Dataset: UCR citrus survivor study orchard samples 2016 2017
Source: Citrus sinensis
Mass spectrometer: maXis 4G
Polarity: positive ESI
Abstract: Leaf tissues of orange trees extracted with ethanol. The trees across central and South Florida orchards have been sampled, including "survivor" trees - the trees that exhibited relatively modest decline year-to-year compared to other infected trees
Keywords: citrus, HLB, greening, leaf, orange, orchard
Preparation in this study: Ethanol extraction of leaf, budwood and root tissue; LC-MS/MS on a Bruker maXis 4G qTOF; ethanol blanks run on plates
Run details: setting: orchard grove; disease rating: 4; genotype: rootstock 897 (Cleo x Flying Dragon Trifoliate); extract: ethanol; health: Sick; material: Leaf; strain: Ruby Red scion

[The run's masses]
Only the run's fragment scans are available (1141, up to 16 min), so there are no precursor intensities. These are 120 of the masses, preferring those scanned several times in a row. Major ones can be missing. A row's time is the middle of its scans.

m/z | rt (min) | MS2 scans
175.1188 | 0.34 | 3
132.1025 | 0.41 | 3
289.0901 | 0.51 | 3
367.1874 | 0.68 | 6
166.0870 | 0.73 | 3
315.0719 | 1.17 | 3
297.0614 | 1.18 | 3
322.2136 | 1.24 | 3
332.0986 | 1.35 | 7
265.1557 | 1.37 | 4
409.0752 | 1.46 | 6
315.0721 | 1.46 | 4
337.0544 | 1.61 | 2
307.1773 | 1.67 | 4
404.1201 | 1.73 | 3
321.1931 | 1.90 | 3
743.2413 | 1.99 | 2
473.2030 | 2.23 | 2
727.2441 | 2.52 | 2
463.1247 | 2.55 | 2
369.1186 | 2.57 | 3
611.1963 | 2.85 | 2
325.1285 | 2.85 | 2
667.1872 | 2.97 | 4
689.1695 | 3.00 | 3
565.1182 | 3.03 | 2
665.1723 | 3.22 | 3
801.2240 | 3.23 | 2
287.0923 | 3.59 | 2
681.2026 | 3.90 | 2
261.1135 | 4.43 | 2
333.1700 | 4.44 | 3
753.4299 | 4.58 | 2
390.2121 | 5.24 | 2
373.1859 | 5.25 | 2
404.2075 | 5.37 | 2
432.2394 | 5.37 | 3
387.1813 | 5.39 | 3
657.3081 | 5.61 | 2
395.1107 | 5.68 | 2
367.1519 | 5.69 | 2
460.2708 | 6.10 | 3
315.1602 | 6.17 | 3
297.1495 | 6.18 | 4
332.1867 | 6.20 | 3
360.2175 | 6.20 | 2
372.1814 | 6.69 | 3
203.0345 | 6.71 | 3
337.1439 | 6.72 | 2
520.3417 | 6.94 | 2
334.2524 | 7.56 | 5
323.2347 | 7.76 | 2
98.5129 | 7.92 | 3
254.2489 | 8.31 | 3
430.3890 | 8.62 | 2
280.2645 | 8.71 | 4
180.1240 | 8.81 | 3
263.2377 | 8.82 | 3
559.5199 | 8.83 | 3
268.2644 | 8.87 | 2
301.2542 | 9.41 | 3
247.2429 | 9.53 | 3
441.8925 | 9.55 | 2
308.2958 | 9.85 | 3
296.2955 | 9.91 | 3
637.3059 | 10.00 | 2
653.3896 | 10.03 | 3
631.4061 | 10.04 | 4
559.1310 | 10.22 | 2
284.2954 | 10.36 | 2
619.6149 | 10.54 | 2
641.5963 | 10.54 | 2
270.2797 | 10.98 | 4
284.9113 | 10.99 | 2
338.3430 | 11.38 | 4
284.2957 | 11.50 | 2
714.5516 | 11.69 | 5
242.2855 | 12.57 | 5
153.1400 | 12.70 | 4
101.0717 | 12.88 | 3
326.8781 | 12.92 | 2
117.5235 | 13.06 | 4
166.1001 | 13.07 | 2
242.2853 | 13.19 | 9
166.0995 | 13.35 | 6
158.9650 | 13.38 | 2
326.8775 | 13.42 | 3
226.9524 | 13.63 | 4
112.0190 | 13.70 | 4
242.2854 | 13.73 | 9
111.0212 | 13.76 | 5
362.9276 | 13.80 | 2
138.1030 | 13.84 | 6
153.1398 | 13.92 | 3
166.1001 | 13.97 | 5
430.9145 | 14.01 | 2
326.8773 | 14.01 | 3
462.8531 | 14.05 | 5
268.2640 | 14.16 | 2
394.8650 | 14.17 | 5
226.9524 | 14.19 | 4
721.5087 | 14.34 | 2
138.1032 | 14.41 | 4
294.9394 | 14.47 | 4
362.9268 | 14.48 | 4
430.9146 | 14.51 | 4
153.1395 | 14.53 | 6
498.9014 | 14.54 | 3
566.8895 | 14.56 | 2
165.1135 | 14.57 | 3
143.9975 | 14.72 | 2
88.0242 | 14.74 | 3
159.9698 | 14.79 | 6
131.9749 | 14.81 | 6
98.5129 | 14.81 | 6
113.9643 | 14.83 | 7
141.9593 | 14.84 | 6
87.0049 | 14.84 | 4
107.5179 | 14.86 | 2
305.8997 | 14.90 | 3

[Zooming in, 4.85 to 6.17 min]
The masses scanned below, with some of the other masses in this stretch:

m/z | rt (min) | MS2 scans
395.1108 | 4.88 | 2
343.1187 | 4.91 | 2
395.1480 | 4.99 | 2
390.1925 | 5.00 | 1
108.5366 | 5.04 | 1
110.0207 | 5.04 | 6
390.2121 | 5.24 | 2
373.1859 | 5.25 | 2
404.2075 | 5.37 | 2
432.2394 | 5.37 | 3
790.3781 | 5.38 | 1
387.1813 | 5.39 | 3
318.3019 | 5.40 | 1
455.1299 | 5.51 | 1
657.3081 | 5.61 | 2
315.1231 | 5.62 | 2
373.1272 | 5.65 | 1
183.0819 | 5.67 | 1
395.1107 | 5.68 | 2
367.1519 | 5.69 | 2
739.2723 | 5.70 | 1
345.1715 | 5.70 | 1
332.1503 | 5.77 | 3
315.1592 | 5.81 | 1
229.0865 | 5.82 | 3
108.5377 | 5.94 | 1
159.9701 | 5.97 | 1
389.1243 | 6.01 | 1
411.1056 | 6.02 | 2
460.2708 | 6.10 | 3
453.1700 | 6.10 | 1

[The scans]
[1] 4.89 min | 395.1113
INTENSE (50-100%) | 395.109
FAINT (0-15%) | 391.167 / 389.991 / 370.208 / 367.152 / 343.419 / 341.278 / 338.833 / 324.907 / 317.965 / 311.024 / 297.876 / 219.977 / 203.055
Best ion formula, uncertain: C20H20NaO7+. A better scan would help confirm this.

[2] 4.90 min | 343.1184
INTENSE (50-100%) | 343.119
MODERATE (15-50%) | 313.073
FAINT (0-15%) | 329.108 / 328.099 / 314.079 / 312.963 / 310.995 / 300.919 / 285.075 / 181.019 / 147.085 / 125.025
[M+H]+ of C19H18O6; a weak lead is 6-Demethoxytangeretin, COc1ccc(-c2cc(=O)c3c(OC)cc(OC)c(OC)c3o2)cc1 or something close to it. A better scan would help confirm this.
Ranked candidates for C19H18O6 [M+H]+:
- 6-Demethoxytangeretin, COc1ccc(-c2cc(=O)c3c(OC)cc(OC)c(OC)c3o2)cc1 (0.30)
- Scutellarein tetramethyl ether, COc1ccc(-c2cc(=O)c3c(OC)c(OC)c(OC)cc3o2)cc1 (0.03)
- other (0.67)
Peaks:
- 343.119 = C19H19O6+ (precursor)
- 313.073 = C17H13O6+ loss of C2H6
- 285.075 = C16H13O5+ loss of C3H6O
- 125.025 = C6H5O3+

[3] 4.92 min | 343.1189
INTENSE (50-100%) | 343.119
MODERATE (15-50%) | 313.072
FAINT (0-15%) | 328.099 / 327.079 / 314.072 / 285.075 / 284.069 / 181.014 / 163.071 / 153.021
Level 3: C19H18O6 | [M+H]+ | 6-Demethoxytangeretin or isomer | COc1ccc(-c2cc(=O)c3c(OC)cc(OC)c(OC)c3o2)cc1. Class: Phenylpropanoids and polyketides / Flavonoids.
Peaks:
- 343.119 = C19H19O6+ (precursor)
- 313.072 = C17H13O6+ loss of C2H6
- 285.075 = C16H13O5+ loss of C3H6O
- 181.014 = C8H5O5+

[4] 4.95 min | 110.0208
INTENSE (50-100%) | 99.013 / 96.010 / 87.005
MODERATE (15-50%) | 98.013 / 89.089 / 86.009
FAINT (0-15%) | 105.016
Likely inorganic or metal-containing ion. A better scan would help confirm this.

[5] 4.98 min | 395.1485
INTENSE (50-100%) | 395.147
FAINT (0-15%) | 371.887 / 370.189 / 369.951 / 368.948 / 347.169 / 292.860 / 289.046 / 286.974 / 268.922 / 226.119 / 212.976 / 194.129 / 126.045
Best ion formula, uncertain: C21H24NaO6+. A better scan would help confirm this.

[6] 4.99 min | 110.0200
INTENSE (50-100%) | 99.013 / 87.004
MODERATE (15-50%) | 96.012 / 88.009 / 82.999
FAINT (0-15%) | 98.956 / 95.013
Likely inorganic or metal-containing ion. A better scan would help confirm this.

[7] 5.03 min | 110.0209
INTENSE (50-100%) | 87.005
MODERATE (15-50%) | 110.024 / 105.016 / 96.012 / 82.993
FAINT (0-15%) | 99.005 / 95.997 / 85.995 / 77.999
Likely inorganic or metal-containing ion.

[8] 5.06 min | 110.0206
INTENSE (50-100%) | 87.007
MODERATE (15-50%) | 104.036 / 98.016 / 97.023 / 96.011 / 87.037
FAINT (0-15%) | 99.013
Likely inorganic or metal-containing ion. A better scan would help confirm this.

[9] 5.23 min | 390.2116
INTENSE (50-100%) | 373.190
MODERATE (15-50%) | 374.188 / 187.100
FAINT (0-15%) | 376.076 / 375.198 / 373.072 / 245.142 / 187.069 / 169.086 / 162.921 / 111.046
Composition C18H32NO8+; not identified further.
Peaks:
- 373.190 = C18H29O8+ loss of NH3
- 169.086 = C9H13O3+
- 111.046 = C6H7O2+

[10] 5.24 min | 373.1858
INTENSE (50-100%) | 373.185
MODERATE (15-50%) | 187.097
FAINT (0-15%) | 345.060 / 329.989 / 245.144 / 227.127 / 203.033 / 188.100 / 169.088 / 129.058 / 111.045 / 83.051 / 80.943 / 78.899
Composition C18H29O8+; not identified further. Another ion of the same compound would help confirm this.
Peaks:
- 373.185 = C18H29O8+ (precursor)
- 227.127 = C12H19O4+
- 187.097 = C9H15O4+
- 111.045 = C6H7O2+
- 83.051 = C5H7O+

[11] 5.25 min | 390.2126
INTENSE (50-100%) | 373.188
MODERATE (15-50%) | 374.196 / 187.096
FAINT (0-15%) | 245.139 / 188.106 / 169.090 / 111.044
Ion C18H32NO8+, likely [M+NH4]+ of C18H28O8; structure open.
Ranked candidates for C18H28O8 [M+NH4]+:
- O=C1CCCCC(=O)OCCCOC(=O)CCCCC(=O)OCCCO1 (in silico) (0.09)
- CC1COC(=O)CCCCC(=O)OC(C)COC(=O)CCCCC(=O)O1 (in silico) (0.05)
- CC1COC(=O)CCCCC(=O)OCC(C)OC(=O)CCCCC(=O)O1 (in silico) (0.03)
- other (0.83)
Peaks:
- 373.188 = C18H29O8+ loss of NH3
- 245.139 = C12H21O5+
- 187.096 = C9H15O4+
- 111.044 = C6H7O2+

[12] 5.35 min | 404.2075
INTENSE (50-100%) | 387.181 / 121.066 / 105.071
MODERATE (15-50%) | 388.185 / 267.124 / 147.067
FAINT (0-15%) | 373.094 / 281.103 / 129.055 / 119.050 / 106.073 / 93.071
Ion C22H30NO6+, likely [M+NH4]+ of C22H26O6; structure open.
Ranked candidates for C22H26O6 [M+NH4]+:
- Cc1ccc(C2OC3COC(c4ccc(C)cc4)OC3C(C(O)CO)O2)cc1 (0.47)
- Cc1cccc(C2OC3COC(c4cccc(C)c4)OC3C(C(O)CO)O2)c1 (0.06)
- Cc1ccccc1C1OC2COC(c3ccccc3C)OC2C(C(O)CO)O1 (0.05)
- Cc1ccc(C2OCC(C3OC(c4ccc(C)cc4)OC3C(O)CO)O2)cc1 (0.04)
- other (0.38)
Peaks:
- 387.181 = C22H27O6+ loss of NH3
- 281.103 = C14H17O6+
- 267.124 = C14H19O5+
- 147.067 = C6H11O4+
- 129.055 = C6H9O3+
- 121.066 = C8H9O+
- 119.050 = C8H7O+
- 105.071 = C8H9+
- 93.071 = C7H9+

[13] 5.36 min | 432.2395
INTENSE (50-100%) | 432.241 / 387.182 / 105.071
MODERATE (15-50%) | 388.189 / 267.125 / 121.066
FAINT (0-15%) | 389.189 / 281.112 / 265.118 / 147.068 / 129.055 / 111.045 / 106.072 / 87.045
Losses from the precursor: C2H7N to 387.182. By mass alone: 105.071 C8H9+, 87.045 C4H7O2+.

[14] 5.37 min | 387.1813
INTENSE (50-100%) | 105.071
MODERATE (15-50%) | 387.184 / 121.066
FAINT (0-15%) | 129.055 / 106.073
Appears at about the same time as scan 12, and the two masses fit one molecule, C22H26O6, as [M+NH4]+ there and [M+H]+ here. [M+H]+ of C22H26O6; best candidate, uncertain: Cc1ccc(C2OC3COC(c4ccc(C)cc4)OC3C(C(O)CO)O2)cc1.
Ranked candidates for C22H26O6 [M+H]+:
- Cc1ccc(C2OC3COC(c4ccc(C)cc4)OC3C(C(O)CO)O2)cc1 (0.50)
- Cc1ccc(C2OCC(C3OC(c4ccc(C)cc4)OC3C(O)CO)O2)cc1 (0.05)
- Cc1ccc(C2OCC(C(O)C(O)C3COC(c4ccc(C)cc4)O3)O2)cc1 (0.04)
- other (0.41)
Peaks:
- 387.184 = C22H27O6+ (precursor)
- 129.055 = C6H9O3+
- 121.066 = C8H9O+
- 105.071 = C8H9+

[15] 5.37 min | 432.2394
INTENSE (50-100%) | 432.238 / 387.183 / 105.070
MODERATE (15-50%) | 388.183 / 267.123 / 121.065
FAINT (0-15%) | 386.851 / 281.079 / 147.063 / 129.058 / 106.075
Losses from the precursor: C2H7N to 387.183. By mass alone: 105.070 C8H9+.

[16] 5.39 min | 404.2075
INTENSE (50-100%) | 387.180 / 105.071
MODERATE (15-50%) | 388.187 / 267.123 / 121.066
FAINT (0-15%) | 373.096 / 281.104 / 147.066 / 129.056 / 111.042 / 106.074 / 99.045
Appears at about the same time as scan 14, and the two masses fit one molecule, C22H26O6, as [M+H]+ there and [M+NH4]+ here. That would make the ion C22H30NO6+.
Ranked candidates for C22H26O6 [M+NH4]+:
- Cc1ccc(C2OC3COC(c4ccc(C)cc4)OC3C(C(O)CO)O2)cc1 (0.47)
- Cc1cccc(C2OC3COC(c4cccc(C)c4)OC3C(C(O)CO)O2)c1 (0.06)
- Cc1ccccc1C1OC2COC(c3ccccc3C)OC2C(C(O)CO)O1 (0.05)
- Cc1ccc(C2OCC(C3OC(c4ccc(C)cc4)OC3C(O)CO)O2)cc1 (0.04)
- other (0.38)
Peaks:
- 387.180 = C22H27O6+ loss of NH3
- 281.104 = C14H17O6+
- 267.123 = C14H19O5+
- 147.066 = C6H11O4+
- 129.056 = C6H9O3+
- 121.066 = C8H9O+
- 105.071 = C8H9+
- 99.045 = C5H7O2+

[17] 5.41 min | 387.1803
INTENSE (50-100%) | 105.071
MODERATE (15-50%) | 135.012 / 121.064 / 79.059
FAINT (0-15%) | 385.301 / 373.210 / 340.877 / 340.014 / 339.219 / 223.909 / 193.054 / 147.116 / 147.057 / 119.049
Appears at about the same time as scan 12, and together they fit one molecule, C22H26O6, as [M+NH4]+ there and [M+H]+ here. So this ion is probably C22H27O6+.
Ranked candidates for C22H26O6 [M+H]+:
- Cc1ccc(C2OC3COC(c4ccc(C)cc4)OC3C(C(O)CO)O2)cc1 (0.44)
- Cc1cccc(C2OC3COC(c4cccc(C)c4)OC3C(C(O)CO)O2)c1 (0.07)
- Cc1ccccc1C1OC2COC(c3ccccc3C)OC2C(C(O)CO)O1 (0.06)
- Cc1ccc(C2OC3COC(c4ccccc4C)OC3C(C(O)CO)O2)cc1 (0.05)
- other (0.38)
Peaks:
- 121.064 = C8H9O+
- 119.049 = C8H7O+
- 105.071 = C8H9+

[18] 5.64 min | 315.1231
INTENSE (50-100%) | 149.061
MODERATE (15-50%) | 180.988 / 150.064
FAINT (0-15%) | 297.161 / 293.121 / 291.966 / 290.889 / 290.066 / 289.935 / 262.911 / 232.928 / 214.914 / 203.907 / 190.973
Best ion formula, uncertain: C18H19O5+.
Peaks:
- 149.061 = C9H9O2+

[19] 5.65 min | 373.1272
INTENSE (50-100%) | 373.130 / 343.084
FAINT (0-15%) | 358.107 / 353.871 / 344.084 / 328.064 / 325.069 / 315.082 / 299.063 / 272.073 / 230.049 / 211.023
Ion C20H21O7+, likely [M+H]+ of C20H20O7; structure open. Likely class: Flavonoids.
Peaks:
- 373.130 = C20H21O7+ (precursor)
- 343.084 = C18H15O7+ loss of C2H6
- 211.023 = C9H7O6+

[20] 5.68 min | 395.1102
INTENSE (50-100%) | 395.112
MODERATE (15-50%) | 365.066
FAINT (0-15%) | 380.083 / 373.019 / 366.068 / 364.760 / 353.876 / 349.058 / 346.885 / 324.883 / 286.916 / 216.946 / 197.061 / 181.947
Appears at about the same time as scan 19, and together they fit one molecule, C20H20O7, as [M+H]+ there and [M+Na]+ here. That would make the ion C20H20NaO7+.
Peaks:
- 395.112 = C20H20NaO7+ (precursor)
- 365.066 = C18H14NaO7+ loss of C2H6
- 197.061 = C13H9O2+

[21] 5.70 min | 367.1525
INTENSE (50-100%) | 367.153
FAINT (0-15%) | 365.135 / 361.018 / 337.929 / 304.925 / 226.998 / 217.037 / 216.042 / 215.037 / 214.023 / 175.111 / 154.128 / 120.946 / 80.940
Composition C20H24NaO5+; not identified further. A better scan would help confirm this.

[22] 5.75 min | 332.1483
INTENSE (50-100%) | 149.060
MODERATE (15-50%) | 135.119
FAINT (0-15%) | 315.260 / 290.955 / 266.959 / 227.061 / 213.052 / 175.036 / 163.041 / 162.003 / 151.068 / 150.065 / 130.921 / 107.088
Best ion formula, uncertain: C18H22NO5+. A better scan would help confirm this.
Peaks:
- 163.041 = C9H7O3+
- 149.060 = C9H9O2+
- 135.119 = C10H15+

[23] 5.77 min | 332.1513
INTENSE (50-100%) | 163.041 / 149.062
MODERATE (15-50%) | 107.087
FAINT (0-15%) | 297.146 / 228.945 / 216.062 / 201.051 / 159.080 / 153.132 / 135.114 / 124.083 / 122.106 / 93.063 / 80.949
Composition C18H22NO5+; not identified further. A better scan would help confirm this. Some main peaks are unassigned, so the spectrum may be mixed.

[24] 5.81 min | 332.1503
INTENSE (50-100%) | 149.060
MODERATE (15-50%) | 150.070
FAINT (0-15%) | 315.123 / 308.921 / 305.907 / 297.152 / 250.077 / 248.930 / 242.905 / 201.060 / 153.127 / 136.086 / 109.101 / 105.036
Best ion formula, uncertain: C18H22NO5+.
Peaks:
- 315.123 = C18H19O5+ loss of NH3
- 153.127 = C10H17O+
- 149.060 = C9H9O2+
- 109.101 = C8H13+

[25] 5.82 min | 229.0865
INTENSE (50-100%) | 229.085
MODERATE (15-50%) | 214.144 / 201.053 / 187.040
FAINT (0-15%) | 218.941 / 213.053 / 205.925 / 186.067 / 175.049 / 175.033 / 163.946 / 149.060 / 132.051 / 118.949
Composition C14H13O3+; not identified further. A better scan would help confirm this.

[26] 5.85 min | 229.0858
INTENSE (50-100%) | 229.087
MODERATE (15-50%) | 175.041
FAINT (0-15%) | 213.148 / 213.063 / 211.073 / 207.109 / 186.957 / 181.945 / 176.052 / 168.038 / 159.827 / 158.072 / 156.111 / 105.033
Composition C14H13O3+; not identified further.

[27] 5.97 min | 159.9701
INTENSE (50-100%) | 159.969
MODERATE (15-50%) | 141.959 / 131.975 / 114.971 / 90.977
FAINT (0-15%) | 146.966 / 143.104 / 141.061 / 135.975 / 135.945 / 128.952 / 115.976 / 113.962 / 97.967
Best ion formula, uncertain: C4H2NO4S+. The call may need more than this one scan.

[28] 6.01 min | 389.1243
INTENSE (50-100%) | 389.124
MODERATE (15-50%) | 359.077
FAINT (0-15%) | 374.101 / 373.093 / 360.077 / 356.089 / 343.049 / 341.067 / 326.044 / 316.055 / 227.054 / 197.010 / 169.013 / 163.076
[M+H]+ of C20H20O8. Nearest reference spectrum 5-Demethylnobiletin, COc1ccc(-c2cc(=O)c3c(O)c(OC)c(OC)c(OC)c3o2)cc1OC; the fit is partial, so an isomer is as likely. Compound class: Phenylpropanoids and polyketides > Flavonoids.
Peaks:
- 389.124 = C20H21O8+ (precursor)
- 373.093 = C19H17O8+ loss of CH4
- 359.077 = C18H15O8+ loss of C2H6
- 341.067 = C18H13O7+
- 227.054 = C10H11O6+
- 197.010 = C8H5O6+
- 169.013 = C7H5O5+
- 163.076 = C10H11O2+

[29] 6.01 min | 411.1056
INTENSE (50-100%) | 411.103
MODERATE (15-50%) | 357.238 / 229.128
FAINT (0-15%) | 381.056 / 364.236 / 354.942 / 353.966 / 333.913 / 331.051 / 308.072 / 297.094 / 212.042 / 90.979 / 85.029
Elutes with scan 28, and the two masses fit one molecule, C20H20O8, as [M+H]+ there and [M+Na]+ here. That would make the ion C20H20NaO8+.

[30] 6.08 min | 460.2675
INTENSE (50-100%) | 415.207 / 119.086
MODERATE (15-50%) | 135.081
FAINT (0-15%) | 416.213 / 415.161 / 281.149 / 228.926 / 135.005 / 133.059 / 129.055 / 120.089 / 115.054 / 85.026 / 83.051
By mass alone: 119.086 C9H11+, 83.051 C5H7O+.

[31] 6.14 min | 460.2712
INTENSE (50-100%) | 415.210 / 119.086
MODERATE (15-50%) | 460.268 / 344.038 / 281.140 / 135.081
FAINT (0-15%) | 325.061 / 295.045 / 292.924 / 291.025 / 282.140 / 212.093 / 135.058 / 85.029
By mass alone: 119.086 C9H11+, 85.029 C4H5O2+.

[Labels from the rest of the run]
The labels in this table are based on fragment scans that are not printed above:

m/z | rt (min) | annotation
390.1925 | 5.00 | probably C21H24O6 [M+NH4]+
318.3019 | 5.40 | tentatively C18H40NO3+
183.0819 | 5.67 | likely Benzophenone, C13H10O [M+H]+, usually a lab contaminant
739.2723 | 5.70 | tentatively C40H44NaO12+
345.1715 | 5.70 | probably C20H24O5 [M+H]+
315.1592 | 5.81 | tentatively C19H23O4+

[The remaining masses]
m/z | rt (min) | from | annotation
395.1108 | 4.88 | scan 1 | tentatively C20H20NaO7+
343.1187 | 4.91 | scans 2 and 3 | tentatively 6-Demethoxytangeretin or an isomer, C19H18O6 [M+H]+
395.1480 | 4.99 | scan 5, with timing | probably [M+Na]+ of the molecule that gives 390.1925 (C21H24O6)
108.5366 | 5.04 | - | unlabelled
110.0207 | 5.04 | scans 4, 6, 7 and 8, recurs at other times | probably an inorganic or metal-containing ion (perhaps background, or a peak's tail)
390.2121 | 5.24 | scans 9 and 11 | probably C18H28O8 [M+NH4]+
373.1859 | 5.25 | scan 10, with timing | probably [M+H]+ of the molecule that gives 390.2121 (C18H28O8)
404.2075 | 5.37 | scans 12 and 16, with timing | probably [M+NH4]+ of the molecule that gives 387.1813 (C22H26O6)
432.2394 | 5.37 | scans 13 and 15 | unlabelled
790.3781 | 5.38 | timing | probably [2M+NH4]+ of the molecule that gives 387.1813 (C22H26O6)
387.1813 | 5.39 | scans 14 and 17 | tentatively Cc1ccc(C2OC3COC(c4ccc(C)cc4)OC3C(C(O)CO)O2)cc1, C22H26O6 [M+H]+
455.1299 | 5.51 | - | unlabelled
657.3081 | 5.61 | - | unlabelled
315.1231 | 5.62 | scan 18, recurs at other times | tentatively C18H19O5+ (perhaps background, or a peak's tail)
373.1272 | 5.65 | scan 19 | probably C20H20O7 [M+H]+
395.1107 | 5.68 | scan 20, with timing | probably [M+Na]+ of the molecule that gives 373.1272 (C20H20O7)
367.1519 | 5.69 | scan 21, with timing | probably [M+Na]+ of the molecule that gives 345.1715 (C20H24O5)
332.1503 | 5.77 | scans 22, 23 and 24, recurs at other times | tentatively C18H22NO5+ (perhaps background, or a peak's tail)
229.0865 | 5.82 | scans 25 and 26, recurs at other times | probably C14H13O3+ (perhaps background, or a peak's tail)
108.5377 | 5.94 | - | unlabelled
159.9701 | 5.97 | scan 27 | tentatively C4H2NO4S+
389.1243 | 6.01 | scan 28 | tentatively 5-Demethylnobiletin or an isomer, C20H20O8 [M+H]+
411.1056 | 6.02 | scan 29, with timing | probably [M+Na]+ of the molecule that gives 389.1243 (tentatively 5-Demethylnobiletin or an isomer)
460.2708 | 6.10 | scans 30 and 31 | unlabelled
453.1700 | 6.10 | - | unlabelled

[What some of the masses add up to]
- At 5.00 min, 2 masses probably come from one molecule, C21H24O6: 390.1925 [M+NH4]+ and 395.1480 [M+Na]+.
- At 5.24 min, 2 masses probably come from one molecule, C18H28O8: 390.2121 [M+NH4]+ and 373.1859 [M+H]+.
- At 5.39 min, 3 masses probably come from one molecule, tentatively Cc1ccc(C2OC3COC(c4ccc(C)cc4)OC3C(C(O)CO)O2)cc1 (C22H26O6): 387.1813 [M+H]+, 404.2075 [M+NH4]+ and 790.3781 [2M+NH4]+.
- At 5.65 min, 2 masses probably come from one molecule, C20H20O7: 373.1272 [M+H]+ and 395.1107 [M+Na]+.
- At 5.70 min, 2 masses probably come from one molecule, C20H24O5: 345.1715 [M+H]+ and 367.1519 [M+Na]+.
- At 6.01 min, 2 masses probably come from one molecule, tentatively 5-Demethylnobiletin or an isomer (C20H20O8): 389.1243 [M+H]+ and 411.1056 [M+Na]+.